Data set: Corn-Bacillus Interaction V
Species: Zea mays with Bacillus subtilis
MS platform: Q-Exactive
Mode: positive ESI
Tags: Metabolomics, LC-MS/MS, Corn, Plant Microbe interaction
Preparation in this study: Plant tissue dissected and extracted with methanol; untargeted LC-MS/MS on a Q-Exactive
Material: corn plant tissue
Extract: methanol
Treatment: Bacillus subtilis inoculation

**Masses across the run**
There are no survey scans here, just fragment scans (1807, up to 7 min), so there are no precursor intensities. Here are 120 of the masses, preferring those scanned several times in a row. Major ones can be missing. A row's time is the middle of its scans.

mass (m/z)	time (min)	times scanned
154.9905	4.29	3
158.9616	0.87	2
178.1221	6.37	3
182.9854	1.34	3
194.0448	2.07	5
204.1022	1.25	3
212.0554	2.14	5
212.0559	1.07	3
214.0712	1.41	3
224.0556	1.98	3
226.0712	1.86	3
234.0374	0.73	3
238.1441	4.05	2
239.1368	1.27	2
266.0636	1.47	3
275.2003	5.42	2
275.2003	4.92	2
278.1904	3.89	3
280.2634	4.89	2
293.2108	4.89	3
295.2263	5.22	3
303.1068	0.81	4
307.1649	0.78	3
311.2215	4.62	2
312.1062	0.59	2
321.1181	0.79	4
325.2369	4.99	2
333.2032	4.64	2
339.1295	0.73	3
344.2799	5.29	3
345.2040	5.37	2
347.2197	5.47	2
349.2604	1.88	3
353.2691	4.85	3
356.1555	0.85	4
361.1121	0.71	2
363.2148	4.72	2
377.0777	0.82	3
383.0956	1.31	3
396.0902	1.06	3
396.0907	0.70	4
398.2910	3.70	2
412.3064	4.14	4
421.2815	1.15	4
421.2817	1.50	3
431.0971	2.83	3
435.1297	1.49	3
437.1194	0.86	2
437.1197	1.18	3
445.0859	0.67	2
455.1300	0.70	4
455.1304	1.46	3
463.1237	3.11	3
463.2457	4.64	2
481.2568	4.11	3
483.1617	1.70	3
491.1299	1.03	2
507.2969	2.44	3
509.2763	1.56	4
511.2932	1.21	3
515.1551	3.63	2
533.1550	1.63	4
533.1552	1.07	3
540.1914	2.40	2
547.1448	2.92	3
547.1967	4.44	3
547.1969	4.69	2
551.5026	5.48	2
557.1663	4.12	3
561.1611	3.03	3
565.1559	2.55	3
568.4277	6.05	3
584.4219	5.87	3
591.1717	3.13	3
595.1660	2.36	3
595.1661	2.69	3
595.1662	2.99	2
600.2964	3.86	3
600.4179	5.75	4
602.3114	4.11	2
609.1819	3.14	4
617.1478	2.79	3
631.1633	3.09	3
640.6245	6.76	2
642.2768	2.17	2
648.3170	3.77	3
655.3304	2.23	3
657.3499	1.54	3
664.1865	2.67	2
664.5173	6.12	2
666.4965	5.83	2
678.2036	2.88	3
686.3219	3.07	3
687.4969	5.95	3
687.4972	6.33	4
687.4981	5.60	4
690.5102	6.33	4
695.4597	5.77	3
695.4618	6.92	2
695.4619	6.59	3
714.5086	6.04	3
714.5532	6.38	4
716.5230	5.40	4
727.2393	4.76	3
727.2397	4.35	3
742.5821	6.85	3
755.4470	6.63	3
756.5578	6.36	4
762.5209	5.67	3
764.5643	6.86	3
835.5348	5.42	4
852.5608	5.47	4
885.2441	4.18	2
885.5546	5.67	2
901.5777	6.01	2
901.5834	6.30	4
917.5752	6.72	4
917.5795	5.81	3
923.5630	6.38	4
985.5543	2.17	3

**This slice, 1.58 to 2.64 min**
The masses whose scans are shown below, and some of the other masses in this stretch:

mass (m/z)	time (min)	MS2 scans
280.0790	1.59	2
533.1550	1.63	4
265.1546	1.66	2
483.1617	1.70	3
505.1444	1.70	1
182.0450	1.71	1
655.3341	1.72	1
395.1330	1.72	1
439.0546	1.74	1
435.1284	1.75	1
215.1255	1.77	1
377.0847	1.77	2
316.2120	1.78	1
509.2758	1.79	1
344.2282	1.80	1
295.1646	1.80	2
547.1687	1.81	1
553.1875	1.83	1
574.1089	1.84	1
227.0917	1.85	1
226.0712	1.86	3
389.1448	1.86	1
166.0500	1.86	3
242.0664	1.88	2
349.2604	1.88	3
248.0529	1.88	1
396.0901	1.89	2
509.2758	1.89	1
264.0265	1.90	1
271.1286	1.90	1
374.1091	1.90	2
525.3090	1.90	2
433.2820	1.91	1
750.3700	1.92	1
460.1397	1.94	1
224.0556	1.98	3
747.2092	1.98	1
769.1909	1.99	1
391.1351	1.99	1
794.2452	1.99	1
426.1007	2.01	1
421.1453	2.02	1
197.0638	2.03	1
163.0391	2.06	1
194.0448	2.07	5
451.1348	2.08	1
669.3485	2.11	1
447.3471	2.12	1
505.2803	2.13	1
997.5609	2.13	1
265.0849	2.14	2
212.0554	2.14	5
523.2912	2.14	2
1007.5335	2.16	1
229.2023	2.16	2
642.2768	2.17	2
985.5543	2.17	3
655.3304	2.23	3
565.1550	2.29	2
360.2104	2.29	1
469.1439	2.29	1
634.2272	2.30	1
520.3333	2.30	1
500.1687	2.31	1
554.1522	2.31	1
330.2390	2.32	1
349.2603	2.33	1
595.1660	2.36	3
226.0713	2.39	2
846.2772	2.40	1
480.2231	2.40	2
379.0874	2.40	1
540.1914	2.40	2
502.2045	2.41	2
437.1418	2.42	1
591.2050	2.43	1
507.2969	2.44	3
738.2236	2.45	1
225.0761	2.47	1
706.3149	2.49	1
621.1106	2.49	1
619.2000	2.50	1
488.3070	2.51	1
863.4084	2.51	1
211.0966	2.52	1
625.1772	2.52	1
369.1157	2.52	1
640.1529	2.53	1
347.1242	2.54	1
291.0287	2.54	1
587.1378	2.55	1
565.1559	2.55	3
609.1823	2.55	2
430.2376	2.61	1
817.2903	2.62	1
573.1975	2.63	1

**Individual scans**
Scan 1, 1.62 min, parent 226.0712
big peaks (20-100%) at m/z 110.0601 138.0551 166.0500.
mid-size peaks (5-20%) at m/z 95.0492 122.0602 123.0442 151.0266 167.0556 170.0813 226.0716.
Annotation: Ion C10H12NO5+, likely [M+H]+ of C10H11NO5; structure open.
Assigned peaks:
- 226.0716 precursor
- 170.0813 C8H12NO3+ (loss of C2O2)
- 166.0500 C8H8NO3+ (loss of C2H4O2)
- 138.0551 C7H8NO2+ (loss of C3H4O3)
- 123.0442 C7H7O2+ (loss of C3H5NO3)
- 122.0602 C7H8NO+ (loss of C3H4O4)
- 110.0601 C6H8NO+ (loss of C4H4O4)
- 95.0492 C6H7O+ (loss of C4H5NO4)

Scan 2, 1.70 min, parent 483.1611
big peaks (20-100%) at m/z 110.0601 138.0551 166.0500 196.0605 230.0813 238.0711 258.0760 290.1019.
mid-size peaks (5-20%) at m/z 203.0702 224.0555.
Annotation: Tentative composition C21H27N2O11+.
Assigned peaks:
- 290.1019 C15H16NO5+ (loss of C6H11NO6)
- 258.0760 C14H12NO4+
- 238.0711 C11H12NO5+
- 230.0813 C13H12NO3+
- 224.0555 C10H10NO5+
- 203.0702 C12H11O3+
- 196.0605 C9H10NO4+
- 166.0500 C8H8NO3+
- 138.0551 C7H8NO2+
- 110.0601 C6H8NO+

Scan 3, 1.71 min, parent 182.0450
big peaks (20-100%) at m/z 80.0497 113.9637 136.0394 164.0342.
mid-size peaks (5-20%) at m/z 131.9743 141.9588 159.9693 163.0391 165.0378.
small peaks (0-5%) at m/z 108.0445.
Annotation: [M+H]+ of C8H7NO4; probably DIBOA, O=C1C(O)Oc2ccccc2N1O or a near isomer.
Assigned peaks:
- 164.0342 C8H6NO3+ (loss of H2O)
- 136.0394 C7H6NO2+ (loss of CH2O2)
- 108.0445 C6H6NO+ (loss of C2H2O3)
- 80.0497 C5H6N+ (loss of C3H2O4)
Possible structures for C8H7NO4 [M+H]+ (probability):
- 0.37 DIBOA, O=C1C(O)Oc2ccccc2N1O
- 0.04 O=C1Nc2ccc(O)cc2OC1O
- 0.59 not listed

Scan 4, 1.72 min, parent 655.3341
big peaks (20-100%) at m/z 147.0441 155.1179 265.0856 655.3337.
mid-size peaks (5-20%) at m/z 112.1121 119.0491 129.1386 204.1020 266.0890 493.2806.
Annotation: Ion C34H47N4O9+, likely [M+H]+ of C34H46N4O9; structure open.
Assigned peaks:
- 655.3337 precursor
- 265.0856 C17H13O3+
- 204.1020 C12H14NO2+
- 155.1179 C8H15N2O+
- 147.0441 C9H7O2+
- 129.1386 C7H17N2+
- 119.0491 C8H7O+
- 112.1121 C7H14N+

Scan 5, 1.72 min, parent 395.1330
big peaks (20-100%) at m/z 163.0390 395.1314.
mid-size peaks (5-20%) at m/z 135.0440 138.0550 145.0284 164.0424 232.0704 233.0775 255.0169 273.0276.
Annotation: Tentative composition C17H24NaO9+. A better scan would help confirm this.
Assigned peaks:
- 395.1314 precursor
- 233.0775 C11H14NaO4+ (loss of C6H10O5)
- 163.0390 C9H7O3+
- 145.0284 C9H5O2+
- 135.0440 C8H7O2+
Possible structures for C17H24O9 [M+Na]+ (probability):
- 0.25 Syringin, COc1cc(C=CCO)cc(OC)c1OC1OC(CO)C(O)C(O)C1O
- 0.04 COc1cc(C=CCO)cc(CO)c1OC1OC(CO)C(O)C(O)C1O
- 0.71 not listed

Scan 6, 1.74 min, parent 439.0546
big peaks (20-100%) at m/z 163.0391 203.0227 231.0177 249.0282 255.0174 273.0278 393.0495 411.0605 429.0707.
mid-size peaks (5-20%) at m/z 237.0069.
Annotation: Likely metal adduct ion.

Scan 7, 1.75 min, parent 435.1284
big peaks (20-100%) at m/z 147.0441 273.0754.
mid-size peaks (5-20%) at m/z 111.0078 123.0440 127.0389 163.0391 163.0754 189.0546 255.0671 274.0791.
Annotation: Ion C21H23O10+, likely [M+H]+ of C21H22O10; structure open.
Assigned peaks:
- 273.0754 C15H13O5+ (loss of C6H10O5)
- 189.0546 C11H9O3+
- 163.0754 C10H11O2+
- 163.0391 C9H7O3+
- 147.0441 C9H7O2+
- 127.0389 C6H7O3+
- 123.0440 C7H7O2+
- 111.0078 C5H3O3+

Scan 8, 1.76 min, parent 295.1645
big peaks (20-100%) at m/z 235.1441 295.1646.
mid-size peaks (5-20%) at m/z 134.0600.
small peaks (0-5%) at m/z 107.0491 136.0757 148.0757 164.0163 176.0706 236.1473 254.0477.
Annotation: [M+H]+ of C15H22N2O4; a weak lead is H-Tyr-Leu-OH, CC(C)CC(NC(=O)C(N)Cc1ccc(O)cc1)C(=O)O or something close to it. Likely class: Carboxylic acids and derivatives. A better scan would help confirm this.
Assigned peaks:
- 295.1646 precursor
- 235.1441 C13H19N2O2+ (loss of C2H4O2)
- 176.0706 C10H10NO2+ (loss of C5H13NO2)
- 148.0757 C9H10NO+ (loss of C6H13NO3)
- 136.0757 C8H10NO+ (loss of C7H13NO3)
- 134.0600 C8H8NO+ (loss of C7H15NO3)
- 107.0491 C7H7O+ (loss of C8H16N2O3)
Possible structures for C15H22N2O4 [M+H]+ (probability):
- 0.05 H-Tyr-Leu-OH, CC(C)CC(NC(=O)C(N)Cc1ccc(O)cc1)C(=O)O
- 0.05 H-Tyr-Ile-OH, CCC(C)C(NC(=O)C(N)Cc1ccc(O)cc1)C(=O)O
- 0.03 CCCCC(NC(=O)C(N)Cc1ccc(O)cc1)C(=O)O
- 0.87 not listed

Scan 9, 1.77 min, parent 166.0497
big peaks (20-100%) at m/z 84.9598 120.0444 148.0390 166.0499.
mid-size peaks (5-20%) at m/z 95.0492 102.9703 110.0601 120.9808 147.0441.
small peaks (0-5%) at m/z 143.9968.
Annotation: Tentative composition C8H8NO3+. May be an in-source fragment.

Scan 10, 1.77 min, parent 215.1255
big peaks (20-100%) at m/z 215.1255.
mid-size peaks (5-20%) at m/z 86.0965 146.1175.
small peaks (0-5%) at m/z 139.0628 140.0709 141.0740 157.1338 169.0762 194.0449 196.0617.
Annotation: Low-mass fragments fit 157.1338 C8H17N2O+, 140.0709 C7H10NO2+, 86.0965 C5H12N+. Commonly read as 86.0965 (leucine or isoleucine immonium), though other structures fit. No formula scored well. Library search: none.

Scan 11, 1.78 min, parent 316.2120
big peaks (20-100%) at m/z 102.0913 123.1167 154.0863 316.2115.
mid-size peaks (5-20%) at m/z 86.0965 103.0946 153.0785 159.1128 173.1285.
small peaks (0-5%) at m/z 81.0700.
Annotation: Tentative composition C16H30NO5+. A better scan would help confirm this.
Assigned peaks:
- 316.2115 precursor
- 154.0863 C8H12NO2+ (loss of C8H18O3)
- 123.1167 C9H15+ (loss of C7H15NO5)
- 102.0913 C5H12NO+
- 86.0965 C5H12N+
- 81.0700 C6H9+

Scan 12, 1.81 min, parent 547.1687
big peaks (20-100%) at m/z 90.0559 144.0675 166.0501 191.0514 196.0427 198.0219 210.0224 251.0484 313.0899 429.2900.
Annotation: Tentative composition C21H31N4O11S+.
Assigned peaks:
- 313.0899 C18H17O3S+
- 210.0224 C9H8NO3S+
- 198.0219 C8H8NO3S+
- 196.0427 C9H10NO2S+
- 191.0514 C9H9N3S+•
- 166.0501 C8H8NO3+
- 144.0675 C9H8N2+•
- 90.0559 C3H8NO2+

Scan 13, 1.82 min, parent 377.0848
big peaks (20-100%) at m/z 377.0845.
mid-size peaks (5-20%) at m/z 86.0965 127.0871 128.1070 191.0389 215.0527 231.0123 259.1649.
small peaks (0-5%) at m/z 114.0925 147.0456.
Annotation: Low-mass fragments fit 127.0871 C6H11N2O+, 86.0965 C5H12N+. Commonly read as 86.0965 (leucine or isoleucine immonium), though other structures fit. No formula scored well. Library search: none.

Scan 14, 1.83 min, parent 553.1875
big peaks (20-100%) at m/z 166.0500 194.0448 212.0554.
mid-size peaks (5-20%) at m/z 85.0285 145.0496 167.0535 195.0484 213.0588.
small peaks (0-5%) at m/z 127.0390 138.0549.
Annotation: [M+NH4]+ of C21H29NO15; a weak lead is DIBOA dihexose, COc1ccc2c(c1)OC(OC1OC(CO)C(O)C(OC3OC(CO)C(O)C(O)C3O)C1O)C(=O)N2O or something close to it.
Assigned peaks:
- 212.0554 C9H10NO5+
- 194.0448 C9H8NO4+
- 166.0500 C8H8NO3+
- 145.0496 C6H9O4+
- 85.0285 C4H5O2+
Possible structures for C21H29NO15 [M+NH4]+ (probability):
- 0.26 DIBOA dihexose, COc1ccc2c(c1)OC(OC1OC(CO)C(O)C(OC3OC(CO)C(O)C(O)C3O)C1O)C(=O)N2O
- 0.13 COc1ccc2c(c1)OC(OC1OC(CO)C(O)C(O)C1O)C(=O)N2OC1OC(CO)C(O)C(O)C1O
- 0.05 COc1ccc2c(c1)OC(OC1OC(COC3OC(CO)C(O)C(O)C3O)C(O)C(O)C1O)C(=O)N2O (in silico)
- 0.03 COc1ccc2c(c1)OC(OC1OC(CO)C(OC3OC(CO)C(O)C(O)C3O)C(O)C1O)C(=O)N2O (in silico)
- 0.03 DIMBOA + O-Hex-Hex, COc1ccc2c(c1)OC(OC1OC(CO)C(O)C(O)C1OC1OC(CO)C(O)C(O)C1O)C(=O)N2O (in silico)
- 0.50 not listed

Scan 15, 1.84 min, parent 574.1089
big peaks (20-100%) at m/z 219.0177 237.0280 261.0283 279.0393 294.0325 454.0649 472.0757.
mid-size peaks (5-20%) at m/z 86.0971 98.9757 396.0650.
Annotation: Low-mass fragments fit 86.0971 C5H12N+. No formula scored well. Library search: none.

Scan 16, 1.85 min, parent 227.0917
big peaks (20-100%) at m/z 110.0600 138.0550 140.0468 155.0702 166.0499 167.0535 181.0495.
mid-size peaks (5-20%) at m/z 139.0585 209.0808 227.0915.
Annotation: Tentative composition C11H15O5+. Some main peaks are unassigned, so the spectrum may be mixed.

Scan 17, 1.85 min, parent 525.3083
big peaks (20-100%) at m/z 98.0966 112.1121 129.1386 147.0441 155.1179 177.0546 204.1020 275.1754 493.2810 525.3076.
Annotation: Ion C29H41N4O5+, likely [M+H]+ of C29H40N4O5; structure open. A better scan would help confirm this.
Assigned peaks:
- 525.3076 precursor
- 493.2810 C28H37N4O4+ (loss of CH4O)
- 275.1754 C16H23N2O2+
- 204.1020 C12H14NO2+
- 177.0546 C10H9O3+
- 155.1179 C8H15N2O+
- 147.0441 C9H7O2+
- 129.1386 C7H17N2+
- 112.1121 C7H14N+
- 98.0966 C6H12N+
Possible structures for C29H40N4O5 [M+H]+ (probability):
- 0.15 COc1cc(C=CC(=O)N(CCCNCCCCNCCCN)C(=O)C=Cc2ccc(O)cc2)ccc1O
- 0.08 COc1cc(C=CC(=O)N2CCCCNCCCNC(c3ccc(O)cc3)CC(=O)NCCC2)ccc1O (in silico)
- 0.77 not listed

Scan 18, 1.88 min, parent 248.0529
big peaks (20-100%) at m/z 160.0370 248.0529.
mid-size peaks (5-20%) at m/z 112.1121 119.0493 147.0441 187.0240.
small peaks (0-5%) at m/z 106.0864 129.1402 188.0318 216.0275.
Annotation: This mass peaks at the same time as that of scan 1, and together they fit one molecule, C10H11NO5, as [M+H]+ there and [M+Na]+ here. That would make the ion C10H11NNaO5+.
Assigned peaks:
- 248.0529 precursor
- 216.0275 C9H7NNaO4+ (loss of CH4O)
- 188.0318 C8H7NNaO3+ (loss of C2H4O2)
- 187.0240 C8H6NNaO3+•
- 160.0370 C7H7NNaO2+ (loss of C3H4O3)
- 147.0441 C9H7O2+ (loss of CH4NNaO3)
- 119.0493 C8H7O+ (loss of C2H4NNaO4)

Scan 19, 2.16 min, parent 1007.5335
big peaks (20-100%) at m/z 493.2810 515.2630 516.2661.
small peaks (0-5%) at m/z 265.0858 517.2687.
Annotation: [2M+Na]+ of C28H36N4O4; a weak lead is O=C1C2c3cc(ccc3OC2c2ccc(O)cc2)C2CC(O)=NCCCN1CCCCNCCCN2 or something close to it. This ion alone may not settle the call.

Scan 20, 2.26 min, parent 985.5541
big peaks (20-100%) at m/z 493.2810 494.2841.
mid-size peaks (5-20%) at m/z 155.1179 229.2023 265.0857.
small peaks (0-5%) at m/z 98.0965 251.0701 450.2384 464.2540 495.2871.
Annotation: Elutes with scan 19, and the two masses fit one molecule, C28H36N4O4, as [2M+Na]+ there and [2M+H]+ here. So this ion is probably C56H73N8O8+.
Assigned peaks:
- 251.0701 C16H11O3+
- 229.2023 C11H25N4O+
- 155.1179 C8H15N2O+

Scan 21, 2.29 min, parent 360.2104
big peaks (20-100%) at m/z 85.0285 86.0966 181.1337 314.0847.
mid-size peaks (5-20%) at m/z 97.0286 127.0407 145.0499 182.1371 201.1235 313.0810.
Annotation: Tentative composition C16H30N3O6+.
Assigned peaks:
- 201.1235 C9H17N2O3+ (loss of C7H13NO3)
- 181.1337 C10H17N2O+ (loss of C6H13NO5)
- 145.0499 C6H9O4+
- 97.0286 C5H5O2+
- 86.0966 C5H12N+
- 85.0285 C4H5O2+

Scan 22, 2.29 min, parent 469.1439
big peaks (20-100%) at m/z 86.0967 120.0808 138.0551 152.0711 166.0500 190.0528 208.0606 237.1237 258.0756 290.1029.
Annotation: Likely calcium adduct ion: CaC17H30N2O9Na+.

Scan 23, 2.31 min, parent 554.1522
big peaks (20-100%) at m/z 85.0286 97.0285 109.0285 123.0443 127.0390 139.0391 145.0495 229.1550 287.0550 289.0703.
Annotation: The ion is C24H28NO14+.
Assigned peaks:
- 289.0703 C15H13O6+
- 287.0550 C15H11O6+
- 145.0495 C6H9O4+
- 139.0391 C7H7O3+
- 127.0390 C6H7O3+
- 123.0443 C7H7O2+
- 109.0285 C6H5O2+
- 97.0285 C5H5O2+
- 85.0286 C4H5O2+

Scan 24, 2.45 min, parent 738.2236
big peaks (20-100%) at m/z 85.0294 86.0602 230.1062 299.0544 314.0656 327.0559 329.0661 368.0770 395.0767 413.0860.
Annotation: Ion C33H40NO18+, likely [M+H]+ of C33H39NO18; structure open.
Assigned peaks:
- 413.0860 C21H17O9+
- 395.0767 C21H15O8+
- 368.0770 C19H14NO7+
- 329.0661 C17H13O7+
- 327.0559 C10H15O12+
- 314.0656 C16H12NO6+
- 299.0544 C16H11O6+
- 86.0602 C4H8NO+
- 85.0294 C4H5O2+

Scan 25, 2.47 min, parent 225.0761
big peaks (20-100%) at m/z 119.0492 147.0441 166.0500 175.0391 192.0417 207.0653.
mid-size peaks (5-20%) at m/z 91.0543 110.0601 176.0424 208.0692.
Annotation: [M+H]+ of C11H12O5; probably Sinapic acid, COc1cc(C=CC(=O)O)cc(OC)c1O or a near isomer.
Assigned peaks:
- 207.0653 C11H11O4+ (loss of H2O)
- 192.0417 C10H8O4+•
- 175.0391 C10H7O3+
- 147.0441 C9H7O2+ (loss of C2H6O3)
- 119.0492 C8H7O+ (loss of C3H6O4)
- 91.0543 C7H7+ (loss of C4H6O5)
Possible structures for C11H12O5 [M+H]+ (probability):
- 0.26 Sinapic acid, COc1cc(C=CC(=O)O)cc(OC)c1O
- 0.74 not listed

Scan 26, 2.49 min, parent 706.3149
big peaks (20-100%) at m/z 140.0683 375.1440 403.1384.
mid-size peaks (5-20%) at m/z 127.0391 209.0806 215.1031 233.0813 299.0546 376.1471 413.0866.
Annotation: Low-mass fragments fit 127.0391 C6H7O3+. No formula scored well. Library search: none.

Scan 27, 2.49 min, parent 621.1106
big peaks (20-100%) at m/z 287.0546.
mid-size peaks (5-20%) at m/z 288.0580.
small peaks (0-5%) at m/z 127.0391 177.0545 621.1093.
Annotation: Ion C27H25O17+, likely [M]+ of C27H25O17; structure open.
Assigned peaks:
- 621.1093 precursor
- 287.0546 C15H11O6+
Possible structures for C27H25O17 [M]+ (probability):
- 0.09 Cyanidin 3-(3'',6''-dimalonylglucoside), O=C(O)CC(=O)OCC1OC(Oc2cc3c(O)cc(O)cc3[o+]c2-c2ccc(O)c(O)c2)C(O)C(OC(=O)CC(=O)O)C1O
- 0.07 O=C(O)CC(=O)OC1OC(CO)C(Oc2cc3c(O)cc(O)cc3[o+]c2-c2ccc(O)c(O)c2)C(O)C1OC(=O)CC(=O)O
- 0.84 not listed

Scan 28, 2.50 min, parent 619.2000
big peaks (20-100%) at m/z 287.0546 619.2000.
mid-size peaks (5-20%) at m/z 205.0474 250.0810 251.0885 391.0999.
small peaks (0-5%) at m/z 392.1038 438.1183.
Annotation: Tentative composition C28H36NaO14+. This ion alone may not settle the call.
Assigned peaks:
- 619.2000 precursor
- 391.0999 C17H20NaO9+
- 287.0546 C15H11O6+
- 251.0885 C11H16NaO5+
- 205.0474 C9H10NaO4+

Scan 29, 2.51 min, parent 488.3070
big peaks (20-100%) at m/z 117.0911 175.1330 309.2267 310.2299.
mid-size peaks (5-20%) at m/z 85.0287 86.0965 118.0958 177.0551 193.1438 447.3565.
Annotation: Ion C21H46NO11+, likely [M+NH4]+ of C21H42O11; structure open.
Assigned peaks:
- 309.2267 C15H33O6+ (loss of C6H13NO5)
- 193.1438 C9H21O4+
- 177.0551 C10H9O3+
- 175.1330 C9H19O3+
- 117.0911 C6H13O2+
- 85.0287 C4H5O2+
Possible structures for C21H42O11 [M+NH4]+ (probability):
- 0.07 CC(O)COC(C)COC(C)COC(C)COC(C)COC1OC(CO)C(O)C(O)C1O (in silico)
- 0.06 CC(CO)OCC(C)OCC(C)OCC(C)OCC(C)OC1OC(CO)C(O)C(O)C1O (in silico)
- 0.87 not listed

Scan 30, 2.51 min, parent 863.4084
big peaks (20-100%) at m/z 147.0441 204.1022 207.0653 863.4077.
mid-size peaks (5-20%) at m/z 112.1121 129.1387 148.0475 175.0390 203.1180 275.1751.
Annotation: Low-mass fragments fit 129.1387 C7H17N2+, 112.1121 C7H14N+. No formula scored well. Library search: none.

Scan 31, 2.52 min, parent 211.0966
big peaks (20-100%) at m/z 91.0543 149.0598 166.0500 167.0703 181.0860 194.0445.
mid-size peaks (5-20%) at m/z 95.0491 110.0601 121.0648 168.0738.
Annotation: The ion is C11H15O4+.
Assigned peaks:
- 181.0860 C10H13O3+ (loss of CH2O)
- 167.0703 C9H11O3+ (loss of C2H4O)
- 149.0598 C9H9O2+ (loss of C2H6O2)
- 121.0648 C8H9O+ (loss of C3H6O3)
- 95.0491 C6H7O+ (loss of C5H8O3)
- 91.0543 C7H7+ (loss of C4H8O4)

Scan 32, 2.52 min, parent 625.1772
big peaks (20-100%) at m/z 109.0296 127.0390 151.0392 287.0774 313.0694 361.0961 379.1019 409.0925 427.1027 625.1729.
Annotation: Low-mass fragments fit 127.0390 C6H7O3+. No formula scored well. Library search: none.

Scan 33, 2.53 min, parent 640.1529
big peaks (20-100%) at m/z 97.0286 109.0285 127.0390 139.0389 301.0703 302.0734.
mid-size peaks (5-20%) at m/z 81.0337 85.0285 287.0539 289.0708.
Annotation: Ion C27H30NO17+, likely [M+NH4]+ of C27H26O17; structure open.
Assigned peaks:
- 301.0703 C16H13O6+
- 289.0708 C15H13O6+
- 287.0539 C15H11O6+
- 139.0389 C7H7O3+
- 127.0390 C6H7O3+
- 109.0285 C6H5O2+
- 97.0286 C5H5O2+
- 85.0285 C4H5O2+
- 81.0337 C5H5O+
Possible structures for C27H26O17 [M+NH4]+ (probability):
- 0.30 O=C(O)CC(=O)OCC1OC(OC2=Cc3c(O)cc(O)cc3OC2c2ccc(O)c(O)c2)C(O)C(OC(=O)CC(=O)O)C1O
- 0.03 O=C(O)CC(=O)OCC1OC(OC2=Cc3c(O)cc(O)cc3OC2c2ccc(O)c(O)c2)C(OC(=O)CC(=O)O)C(O)C1O (in silico)
- 0.67 not listed

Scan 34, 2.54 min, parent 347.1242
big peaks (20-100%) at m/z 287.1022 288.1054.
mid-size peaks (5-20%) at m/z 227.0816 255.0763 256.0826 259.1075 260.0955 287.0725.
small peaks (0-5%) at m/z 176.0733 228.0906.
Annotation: Ion C17H19N2O6+, likely [M+H]+ of C17H18N2O6; structure open.
Assigned peaks:
- 287.1022 C15H15N2O4+ (loss of C2H4O2)
- 259.1075 C14H15N2O3+ (loss of C3H4O3)
- 255.0763 C14H11N2O3+ (loss of C3H8O3)
- 227.0816 C13H11N2O2+ (loss of C4H8O4)

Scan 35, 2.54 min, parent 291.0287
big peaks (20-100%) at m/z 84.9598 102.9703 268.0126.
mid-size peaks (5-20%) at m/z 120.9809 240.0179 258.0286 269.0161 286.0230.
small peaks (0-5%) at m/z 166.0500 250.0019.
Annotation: Likely calcium adduct ion: CaC11H11N2O5+.

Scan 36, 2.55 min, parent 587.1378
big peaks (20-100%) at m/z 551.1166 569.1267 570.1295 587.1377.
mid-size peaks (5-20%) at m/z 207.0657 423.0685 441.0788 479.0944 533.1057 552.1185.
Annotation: Precursor loses H2O to 569.1267, 2 H2O to 551.1166, 3 H2O to 533.1057, C6H10O4 to 441.0788. No formula scored well. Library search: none.

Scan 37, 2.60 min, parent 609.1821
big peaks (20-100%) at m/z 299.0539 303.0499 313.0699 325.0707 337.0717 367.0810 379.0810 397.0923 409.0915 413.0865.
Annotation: Ion C28H33O15+, likely [M+H]+ of C28H32O15; structure open.
Assigned peaks:
- 413.0865 C21H17O9+ (loss of C7H16O6)
- 397.0923 C21H17O8+
- 367.0810 C20H15O7+
- 337.0717 C19H13O6+
- 325.0707 C18H13O6+
- 313.0699 C17H13O6+
- 303.0499 C15H11O7+
- 299.0539 C16H11O6+

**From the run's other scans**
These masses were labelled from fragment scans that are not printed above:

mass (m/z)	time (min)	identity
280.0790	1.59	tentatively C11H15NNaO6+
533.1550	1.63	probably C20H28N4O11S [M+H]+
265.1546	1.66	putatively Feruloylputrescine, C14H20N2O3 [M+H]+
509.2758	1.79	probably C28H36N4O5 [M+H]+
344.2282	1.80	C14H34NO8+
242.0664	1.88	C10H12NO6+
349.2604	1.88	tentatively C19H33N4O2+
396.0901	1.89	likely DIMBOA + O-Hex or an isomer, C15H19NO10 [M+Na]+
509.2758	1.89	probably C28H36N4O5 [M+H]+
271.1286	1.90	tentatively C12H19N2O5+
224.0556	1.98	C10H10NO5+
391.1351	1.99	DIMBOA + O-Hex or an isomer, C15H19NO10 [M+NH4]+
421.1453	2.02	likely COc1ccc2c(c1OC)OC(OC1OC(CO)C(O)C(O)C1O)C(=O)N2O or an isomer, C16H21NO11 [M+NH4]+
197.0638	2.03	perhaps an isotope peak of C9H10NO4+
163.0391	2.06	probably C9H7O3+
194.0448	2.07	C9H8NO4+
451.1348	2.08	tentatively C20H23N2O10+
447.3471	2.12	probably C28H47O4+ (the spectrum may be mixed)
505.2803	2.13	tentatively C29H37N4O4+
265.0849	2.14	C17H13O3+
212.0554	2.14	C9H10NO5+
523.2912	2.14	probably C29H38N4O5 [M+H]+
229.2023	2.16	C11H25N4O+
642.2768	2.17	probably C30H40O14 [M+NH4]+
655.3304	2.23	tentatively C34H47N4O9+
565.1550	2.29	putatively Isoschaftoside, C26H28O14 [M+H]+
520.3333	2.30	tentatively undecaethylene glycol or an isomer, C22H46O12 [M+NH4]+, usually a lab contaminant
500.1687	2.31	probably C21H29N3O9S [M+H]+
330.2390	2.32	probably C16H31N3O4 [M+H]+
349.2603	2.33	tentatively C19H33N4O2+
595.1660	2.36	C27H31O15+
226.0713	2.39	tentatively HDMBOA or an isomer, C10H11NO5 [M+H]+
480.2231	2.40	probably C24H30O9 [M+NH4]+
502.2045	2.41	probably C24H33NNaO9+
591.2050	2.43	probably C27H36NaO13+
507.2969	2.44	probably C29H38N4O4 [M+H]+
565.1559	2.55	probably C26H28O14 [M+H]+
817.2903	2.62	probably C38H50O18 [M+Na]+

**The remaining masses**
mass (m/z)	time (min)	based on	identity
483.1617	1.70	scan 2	tentatively C21H27N2O11+
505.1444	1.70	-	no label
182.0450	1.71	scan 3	likely DIBOA or an isomer, C8H7NO4 [M+H]+
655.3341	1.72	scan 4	probably C34H46N4O9 [M+H]+
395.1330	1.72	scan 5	tentatively C17H24NaO9+
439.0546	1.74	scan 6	probably a metal adduct ion
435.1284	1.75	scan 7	probably C21H22O10 [M+H]+
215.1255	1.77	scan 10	no label
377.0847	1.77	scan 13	no label
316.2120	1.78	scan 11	tentatively C16H30NO5+
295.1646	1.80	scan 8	tentatively H-Tyr-Leu-OH or an isomer, C15H22N2O4 [M+H]+
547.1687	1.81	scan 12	tentatively C21H31N4O11S+
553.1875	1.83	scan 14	tentatively DIBOA dihexose or an isomer, C21H29NO15 [M+NH4]+
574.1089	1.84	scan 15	no label
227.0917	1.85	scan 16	tentatively C11H15O5+ (the spectrum may be mixed)
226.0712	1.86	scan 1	probably C10H11NO5 [M+H]+
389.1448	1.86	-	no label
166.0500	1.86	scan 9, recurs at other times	tentatively C8H8NO3+ (perhaps background, or a peak's tail)
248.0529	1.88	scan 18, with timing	probably [M+Na]+ of the molecule that gives 226.0712 (C10H11NO5)
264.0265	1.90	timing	probably [M+K]+ of the molecule that gives 226.0712 (C10H11NO5)
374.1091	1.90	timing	probably [M+H]+ of the molecule that gives 396.0901 (likely DIMBOA + O-Hex or an isomer)
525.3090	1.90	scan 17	probably C29H40N4O5 [M+H]+
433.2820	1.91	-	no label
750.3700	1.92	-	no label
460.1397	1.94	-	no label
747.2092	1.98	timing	probably [2M+H]+ of the molecule that gives 391.1351 (DIMBOA + O-Hex or an isomer)
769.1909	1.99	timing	probably [2M+Na]+ of the molecule that gives 391.1351 (DIMBOA + O-Hex or an isomer)
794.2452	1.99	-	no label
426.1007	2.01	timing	probably [M+Na]+ of the molecule that gives 421.1453 (C16H21NO11)
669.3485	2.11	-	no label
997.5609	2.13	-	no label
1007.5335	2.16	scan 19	tentatively O=C1C2c3cc(ccc3OC2c2ccc(O)cc2)C2CC(O)=NCCCN1CCCCNCCCN2 or an isomer, C28H36N4O4 [2M+Na]+
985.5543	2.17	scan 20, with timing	probably [2M+H]+ of the molecule that gives 1007.5335 (C28H36N4O4)
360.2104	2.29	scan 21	tentatively C16H30N3O6+
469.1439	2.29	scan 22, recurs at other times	probably a calcium adduct ion (perhaps background, or a peak's tail)
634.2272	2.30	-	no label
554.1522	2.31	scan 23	C24H28NO14+
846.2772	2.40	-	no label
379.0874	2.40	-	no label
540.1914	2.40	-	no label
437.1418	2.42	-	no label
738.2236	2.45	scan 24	probably C33H39NO18 [M+H]+
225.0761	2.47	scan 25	likely Sinapic acid or an isomer, C11H12O5 [M+H]+
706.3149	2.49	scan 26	no label
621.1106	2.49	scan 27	probably C27H25O17 [M]+
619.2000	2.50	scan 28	tentatively C28H36NaO14+
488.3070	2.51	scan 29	probably C21H42O11 [M+NH4]+
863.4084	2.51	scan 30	no label
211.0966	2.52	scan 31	C11H15O4+
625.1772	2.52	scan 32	no label
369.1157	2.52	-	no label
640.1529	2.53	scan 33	probably C27H26O17 [M+NH4]+
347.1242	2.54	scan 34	probably C17H18N2O6 [M+H]+
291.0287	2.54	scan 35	probably a calcium adduct ion
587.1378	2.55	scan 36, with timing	probably [M+Na]+ of the molecule that gives 565.1559 (C26H28O14)
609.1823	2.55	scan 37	probably C28H32O15 [M+H]+
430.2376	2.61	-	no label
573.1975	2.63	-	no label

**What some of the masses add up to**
- At 1.86 min, 3 masses probably come from one molecule, C10H11NO5: 226.0712 [M+H]+, 248.0529 [M+Na]+ and 264.0265 [M+K]+.
- At 1.89 min, 2 masses probably come from one molecule, likely DIMBOA + O-Hex or an isomer (C15H19NO10): 396.0901 [M+Na]+ and 374.1091 [M+H]+.
- At 1.99 min, 3 masses probably come from one molecule, DIMBOA + O-Hex or an isomer (C15H19NO10): 391.1351 [M+NH4]+, 747.2092 [2M+H]+ and 769.1909 [2M+Na]+.
- At 2.02 min, 2 masses probably come from one molecule, likely COc1ccc2c(c1OC)OC(OC1OC(CO)C(O)C(O)C1O)C(=O)N2O or an isomer (C16H21NO11): 421.1453 [M+NH4]+ and 426.1007 [M+Na]+.
- At 2.16 min, 2 masses probably come from one molecule, tentatively O=C1C2c3cc(ccc3OC2c2ccc(O)cc2)C2CC(O)=NCCCN1CCCCNCCCN2 or an isomer (C28H36N4O4): 1007.5335 [2M+Na]+ and 985.5543 [2M+H]+.
- At 2.55 min, 2 masses probably come from one molecule, C26H28O14: 565.1559 [M+H]+ and 587.1378 [M+Na]+.